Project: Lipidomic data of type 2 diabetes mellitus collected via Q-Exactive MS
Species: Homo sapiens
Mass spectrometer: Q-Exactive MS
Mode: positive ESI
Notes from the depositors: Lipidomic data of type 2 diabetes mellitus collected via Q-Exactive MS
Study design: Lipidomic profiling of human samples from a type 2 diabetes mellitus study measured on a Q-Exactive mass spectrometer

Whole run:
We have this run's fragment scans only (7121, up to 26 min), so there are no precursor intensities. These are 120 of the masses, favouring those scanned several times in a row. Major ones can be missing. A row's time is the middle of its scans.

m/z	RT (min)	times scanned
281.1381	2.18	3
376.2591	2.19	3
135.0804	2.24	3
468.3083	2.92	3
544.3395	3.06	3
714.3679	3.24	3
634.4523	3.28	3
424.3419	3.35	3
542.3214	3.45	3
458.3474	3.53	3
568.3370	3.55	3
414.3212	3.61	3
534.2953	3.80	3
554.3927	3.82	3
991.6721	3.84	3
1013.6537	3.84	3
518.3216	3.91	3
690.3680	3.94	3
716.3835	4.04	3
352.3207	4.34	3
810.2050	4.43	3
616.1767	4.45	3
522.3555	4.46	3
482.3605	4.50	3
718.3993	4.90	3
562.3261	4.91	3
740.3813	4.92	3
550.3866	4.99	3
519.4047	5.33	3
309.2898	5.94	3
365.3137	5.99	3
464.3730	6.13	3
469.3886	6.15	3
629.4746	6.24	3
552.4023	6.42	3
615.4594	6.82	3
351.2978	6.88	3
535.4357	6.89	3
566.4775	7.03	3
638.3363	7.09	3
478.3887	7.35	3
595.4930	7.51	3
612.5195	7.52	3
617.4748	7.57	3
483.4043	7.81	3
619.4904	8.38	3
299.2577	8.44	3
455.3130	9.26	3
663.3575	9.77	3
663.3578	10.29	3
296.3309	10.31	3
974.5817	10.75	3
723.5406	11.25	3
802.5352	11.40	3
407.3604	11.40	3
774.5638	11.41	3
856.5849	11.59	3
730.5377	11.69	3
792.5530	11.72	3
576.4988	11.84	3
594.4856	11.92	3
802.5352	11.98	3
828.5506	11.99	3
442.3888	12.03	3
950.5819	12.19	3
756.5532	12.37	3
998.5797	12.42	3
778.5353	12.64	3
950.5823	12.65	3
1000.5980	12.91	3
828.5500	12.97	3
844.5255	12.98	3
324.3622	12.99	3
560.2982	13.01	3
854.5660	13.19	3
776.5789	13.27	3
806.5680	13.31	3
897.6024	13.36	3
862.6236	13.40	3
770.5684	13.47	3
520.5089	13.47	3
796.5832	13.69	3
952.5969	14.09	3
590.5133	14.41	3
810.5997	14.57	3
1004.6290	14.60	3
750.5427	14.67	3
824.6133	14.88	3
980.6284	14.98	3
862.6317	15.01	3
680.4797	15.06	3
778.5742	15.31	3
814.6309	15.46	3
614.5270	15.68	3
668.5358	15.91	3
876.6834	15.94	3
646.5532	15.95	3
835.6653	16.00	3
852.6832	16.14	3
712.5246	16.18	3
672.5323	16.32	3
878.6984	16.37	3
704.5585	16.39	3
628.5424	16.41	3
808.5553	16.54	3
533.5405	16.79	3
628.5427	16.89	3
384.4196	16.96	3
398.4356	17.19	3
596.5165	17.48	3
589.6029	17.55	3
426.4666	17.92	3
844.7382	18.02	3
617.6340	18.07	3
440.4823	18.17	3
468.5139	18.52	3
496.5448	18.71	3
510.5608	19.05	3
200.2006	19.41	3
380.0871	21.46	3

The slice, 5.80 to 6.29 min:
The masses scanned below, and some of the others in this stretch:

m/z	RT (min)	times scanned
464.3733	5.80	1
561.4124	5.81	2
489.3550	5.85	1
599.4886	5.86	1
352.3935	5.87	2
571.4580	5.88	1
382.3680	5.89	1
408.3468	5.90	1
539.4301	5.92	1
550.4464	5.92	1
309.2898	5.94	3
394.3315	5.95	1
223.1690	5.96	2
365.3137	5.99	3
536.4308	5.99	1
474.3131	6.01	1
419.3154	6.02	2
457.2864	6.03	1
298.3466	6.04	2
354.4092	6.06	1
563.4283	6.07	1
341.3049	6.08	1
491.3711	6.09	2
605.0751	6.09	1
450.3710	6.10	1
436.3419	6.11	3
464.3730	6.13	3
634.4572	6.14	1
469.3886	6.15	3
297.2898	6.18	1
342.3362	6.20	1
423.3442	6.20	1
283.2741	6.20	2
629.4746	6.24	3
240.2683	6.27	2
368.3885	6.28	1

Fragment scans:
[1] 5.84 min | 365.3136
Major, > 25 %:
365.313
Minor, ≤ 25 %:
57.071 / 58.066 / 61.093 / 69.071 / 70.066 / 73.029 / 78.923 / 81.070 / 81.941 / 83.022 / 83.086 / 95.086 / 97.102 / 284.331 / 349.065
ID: By mass alone: 97.102 C7H13+, 95.086 C7H11+, 83.086 C6H11+, 81.070 C6H9+, 73.029 C3H5O2+, 70.066 C4H8N+, 57.071 C4H9+.

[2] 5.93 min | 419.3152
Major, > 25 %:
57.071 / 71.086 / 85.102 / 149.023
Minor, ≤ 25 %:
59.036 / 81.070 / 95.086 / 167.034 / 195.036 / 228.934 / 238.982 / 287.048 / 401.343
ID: Ion C26H43O4+, likely [M+H]+ of C26H42O4; structure open. Class: Benzene and substituted derivatives.
Assigned peaks: 57.071 = C4H9+; 71.086 = C5H11+; 81.070 = C6H9+; 85.102 = C6H13+; 95.086 = C7H11+; 149.023 = C8H5O3+; 167.034 = C8H7O4+

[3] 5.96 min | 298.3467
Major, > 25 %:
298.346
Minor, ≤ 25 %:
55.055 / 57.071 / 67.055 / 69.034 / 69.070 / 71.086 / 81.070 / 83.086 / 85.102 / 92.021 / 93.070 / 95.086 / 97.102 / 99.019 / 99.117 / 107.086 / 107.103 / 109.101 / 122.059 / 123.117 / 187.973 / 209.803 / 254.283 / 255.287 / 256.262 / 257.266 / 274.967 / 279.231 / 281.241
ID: The ion is C20H44N+.
Assigned peaks: 55.055 = C4H7+; 57.071 = C4H9+; 69.070 = C5H9+; 71.086 = C5H11+; 83.086 = C6H11+; 85.102 = C6H13+; 97.102 = C7H13+; 99.117 = C7H15+; 298.346 = precursor

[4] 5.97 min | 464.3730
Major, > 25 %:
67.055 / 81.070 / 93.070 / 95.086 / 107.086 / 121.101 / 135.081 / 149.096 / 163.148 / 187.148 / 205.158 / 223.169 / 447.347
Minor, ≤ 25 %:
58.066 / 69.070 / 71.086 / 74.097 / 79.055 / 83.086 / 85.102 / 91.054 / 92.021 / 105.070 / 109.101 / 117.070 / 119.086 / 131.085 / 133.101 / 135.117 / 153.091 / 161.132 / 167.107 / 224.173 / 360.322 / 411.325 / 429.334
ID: Ion formula probably C28H50NO4+.
Assigned peaks: 58.066 = C3H8N+; 67.055 = C5H7+; 69.070 = C5H9+; 71.086 = C5H11+; 74.097 = C4H12N+; 79.055 = C6H7+; 81.070 = C6H9+; 83.086 = C6H11+; 85.102 = C6H13+; 91.054 = C7H7+; 93.070 = C7H9+; 95.086 = C7H11+; 105.070 = C8H9+; 107.086 = C8H11+; 109.101 = C8H13+; 117.070 = C9H9+; 119.086 = C9H11+; 121.101 = C9H13+; 131.085 = C10H11+; 133.101 = C10H13+; 135.081 = C9H11O+; 135.117 = C10H15+; 149.096 = C10H13O+; 153.091 = C9H13O2+; 161.132 = C12H17+; 163.148 = C12H19+; 167.107 = C10H15O2+; 187.148 = C14H19+; 223.169 = C14H23O2+; 447.347 = C28H47O4+

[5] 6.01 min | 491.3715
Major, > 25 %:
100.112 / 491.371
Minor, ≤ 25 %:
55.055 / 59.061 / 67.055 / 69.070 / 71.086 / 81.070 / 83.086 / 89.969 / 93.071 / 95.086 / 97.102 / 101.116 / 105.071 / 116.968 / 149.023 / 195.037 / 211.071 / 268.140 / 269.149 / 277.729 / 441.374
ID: By mass alone: 100.112 C6H14N+, 95.086 C7H11+, 83.086 C6H11+, 81.070 C6H9+, 67.055 C5H7+.

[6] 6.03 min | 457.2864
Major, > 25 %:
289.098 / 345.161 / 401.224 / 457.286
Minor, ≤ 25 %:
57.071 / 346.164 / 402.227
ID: Ion C28H42O3P+, likely [M+H]+ of C28H41O3P; structure open.

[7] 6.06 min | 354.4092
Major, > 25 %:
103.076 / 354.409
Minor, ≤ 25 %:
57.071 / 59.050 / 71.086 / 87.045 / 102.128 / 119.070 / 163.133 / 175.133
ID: By mass alone: 103.076 C5H11O2+, 87.045 C4H7O2+.

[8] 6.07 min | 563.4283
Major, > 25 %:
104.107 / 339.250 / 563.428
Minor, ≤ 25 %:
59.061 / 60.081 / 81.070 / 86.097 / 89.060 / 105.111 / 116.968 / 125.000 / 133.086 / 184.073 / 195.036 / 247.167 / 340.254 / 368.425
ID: By mass alone: 133.086 C6H13O3+, 104.107 C5H14NO+, 89.060 C4H9O2+, 86.097 C5H12N+, 59.061 C2H7N2+.

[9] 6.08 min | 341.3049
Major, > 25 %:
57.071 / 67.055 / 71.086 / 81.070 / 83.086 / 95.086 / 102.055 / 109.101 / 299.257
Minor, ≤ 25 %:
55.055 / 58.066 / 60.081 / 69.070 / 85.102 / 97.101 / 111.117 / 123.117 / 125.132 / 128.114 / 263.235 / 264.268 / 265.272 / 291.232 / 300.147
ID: The ion is C21H41O3+.
Assigned peaks: 55.055 = C4H7+; 57.071 = C4H9+; 67.055 = C5H7+; 69.070 = C5H9+; 71.086 = C5H11+; 81.070 = C6H9+; 83.086 = C6H11+; 85.102 = C6H13+; 95.086 = C7H11+; 97.101 = C7H13+; 109.101 = C8H13+; 111.117 = C8H15+; 123.117 = C9H15+

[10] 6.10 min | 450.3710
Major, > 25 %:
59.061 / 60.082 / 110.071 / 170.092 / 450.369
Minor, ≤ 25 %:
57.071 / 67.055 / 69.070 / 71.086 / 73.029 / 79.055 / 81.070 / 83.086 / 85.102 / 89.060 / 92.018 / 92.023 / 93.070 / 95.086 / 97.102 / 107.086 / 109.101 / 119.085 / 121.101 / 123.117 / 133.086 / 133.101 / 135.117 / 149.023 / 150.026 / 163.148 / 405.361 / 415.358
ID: By mass alone: 135.117 C10H15+, 121.101 C9H13+, 110.071 C5H8N3+, 107.086 C8H11+, 95.086 C7H11+, 81.070 C6H9+, 73.029 C3H5O2+, 71.086 C5H11+.

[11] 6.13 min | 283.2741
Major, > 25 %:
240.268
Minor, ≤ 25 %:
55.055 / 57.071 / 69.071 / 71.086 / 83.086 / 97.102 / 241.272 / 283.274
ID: Ion C17H35N2O+, likely [M+H]+ of C17H34N2O; structure open.

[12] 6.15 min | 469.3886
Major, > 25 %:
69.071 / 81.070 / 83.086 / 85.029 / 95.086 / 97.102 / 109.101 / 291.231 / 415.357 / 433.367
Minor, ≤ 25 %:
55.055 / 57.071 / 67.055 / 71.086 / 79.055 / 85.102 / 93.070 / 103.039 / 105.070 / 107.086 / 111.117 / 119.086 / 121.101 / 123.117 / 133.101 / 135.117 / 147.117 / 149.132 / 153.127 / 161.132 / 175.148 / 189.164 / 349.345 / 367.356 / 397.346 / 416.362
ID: Ion formula probably C28H53O5+. This scan alone may not settle the call.
Assigned peaks: 55.055 = C4H7+; 57.071 = C4H9+; 67.055 = C5H7+; 69.071 = C5H9+; 71.086 = C5H11+; 79.055 = C6H7+; 81.070 = C6H9+; 83.086 = C6H11+; 85.029 = C4H5O2+; 85.102 = C6H13+; 93.070 = C7H9+; 95.086 = C7H11+; 97.102 = C7H13+; 103.039 = C4H7O3+; 105.070 = C8H9+; 107.086 = C8H11+; 109.101 = C8H13+; 111.117 = C8H15+; 119.086 = C9H11+; 121.101 = C9H13+; 123.117 = C9H15+; 133.101 = C10H13+; 135.117 = C10H15+; 147.117 = C11H15+; 149.132 = C11H17+; 153.127 = C10H17O+; 161.132 = C12H17+; 175.148 = C13H19+; 189.164 = C14H21+

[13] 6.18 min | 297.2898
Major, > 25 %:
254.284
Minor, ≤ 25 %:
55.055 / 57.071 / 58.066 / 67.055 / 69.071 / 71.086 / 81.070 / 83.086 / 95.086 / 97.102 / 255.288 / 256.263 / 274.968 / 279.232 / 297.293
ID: Ion formula probably C18H37N2O+.

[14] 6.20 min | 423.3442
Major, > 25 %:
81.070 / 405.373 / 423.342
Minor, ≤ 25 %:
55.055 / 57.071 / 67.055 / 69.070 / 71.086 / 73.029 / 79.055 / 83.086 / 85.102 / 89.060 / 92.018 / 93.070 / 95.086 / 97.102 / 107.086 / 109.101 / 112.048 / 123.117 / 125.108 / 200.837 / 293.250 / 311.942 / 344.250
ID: By mass alone: 125.108 C7H13N2+, 123.117 C9H15+, 109.101 C8H13+, 107.086 C8H11+, 97.102 C7H13+, 95.086 C7H11+, 93.070 C7H9+, 89.060 C4H9O2+, 85.102 C6H13+, 83.086 C6H11+, 81.070 C6H9+, 79.055 C6H7+, 73.029 C3H5O2+, 71.086 C5H11+, 69.070 C5H9+, 55.055 C4H7+.

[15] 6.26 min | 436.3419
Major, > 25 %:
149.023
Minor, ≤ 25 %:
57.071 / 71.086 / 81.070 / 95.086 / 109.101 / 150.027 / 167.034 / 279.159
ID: Ion C26H46NO4+, likely [M+NH4]+ of C26H42O4; structure open. Class: Benzene and substituted derivatives.
Assigned peaks: 57.071 = C4H9+; 71.086 = C5H11+; 95.086 = C7H11+; 149.023 = C8H5O3+; 167.034 = C8H7O4+
Ranked candidates for C26H42O4 [M+NH4]+: Dinonyl phthalate, CCCCCCCCCOC(=O)c1ccccc1C(=O)OCCCCCCCCC, p=11%; Octyl decyl phthalate, CCCCCCCCCCOC(=O)c1ccccc1C(=O)OCCCCCCCC, p=5%; 1-O-heptyl 2-O-undecyl benzene-1,2-dicarboxylate, CCCCCCCCCCCOC(=O)c1ccccc1C(=O)OCCCCCCC, p=4%; bis(2-ethylheptyl) benzene-1,2-dicarboxylate, CCCCCC(CC)COC(=O)c1ccccc1C(=O)OCC(CC)CCCCC, p=3%; something else, p=77%

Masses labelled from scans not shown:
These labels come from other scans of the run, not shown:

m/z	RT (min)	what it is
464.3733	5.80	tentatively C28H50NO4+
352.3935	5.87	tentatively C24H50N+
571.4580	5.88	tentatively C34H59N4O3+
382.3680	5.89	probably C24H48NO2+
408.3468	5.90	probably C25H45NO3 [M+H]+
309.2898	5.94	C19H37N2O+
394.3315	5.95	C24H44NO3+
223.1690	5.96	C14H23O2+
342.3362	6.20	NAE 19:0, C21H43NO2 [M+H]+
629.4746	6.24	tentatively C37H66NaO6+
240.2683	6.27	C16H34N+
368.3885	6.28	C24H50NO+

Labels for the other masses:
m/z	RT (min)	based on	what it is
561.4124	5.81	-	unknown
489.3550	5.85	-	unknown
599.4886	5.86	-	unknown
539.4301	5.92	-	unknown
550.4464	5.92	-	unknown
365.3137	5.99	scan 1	unknown
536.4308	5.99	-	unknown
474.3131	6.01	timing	probably [M+NH4]+ of the molecule that gives 457.2864 (C28H41O3P)
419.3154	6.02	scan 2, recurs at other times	probably C26H42O4 [M+H]+ (perhaps background, or a peak's tail)
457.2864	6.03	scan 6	probably C28H41O3P [M+H]+
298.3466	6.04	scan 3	C20H44N+
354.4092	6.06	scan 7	unknown
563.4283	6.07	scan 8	unknown
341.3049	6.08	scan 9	C21H41O3+
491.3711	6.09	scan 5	unknown
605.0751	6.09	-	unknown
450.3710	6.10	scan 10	unknown
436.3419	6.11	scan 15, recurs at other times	probably C26H42O4 [M+NH4]+ (perhaps background, or a peak's tail)
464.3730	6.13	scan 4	tentatively C28H50NO4+
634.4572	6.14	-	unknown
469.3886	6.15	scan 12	tentatively C28H53O5+
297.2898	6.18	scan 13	tentatively C18H37N2O+
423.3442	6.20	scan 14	unknown
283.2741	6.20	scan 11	probably C17H34N2O [M+H]+

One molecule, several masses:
- At 6.03 min, 2 masses probably come from one molecule, C28H41O3P: 457.2864 [M+H]+ and 474.3131 [M+NH4]+.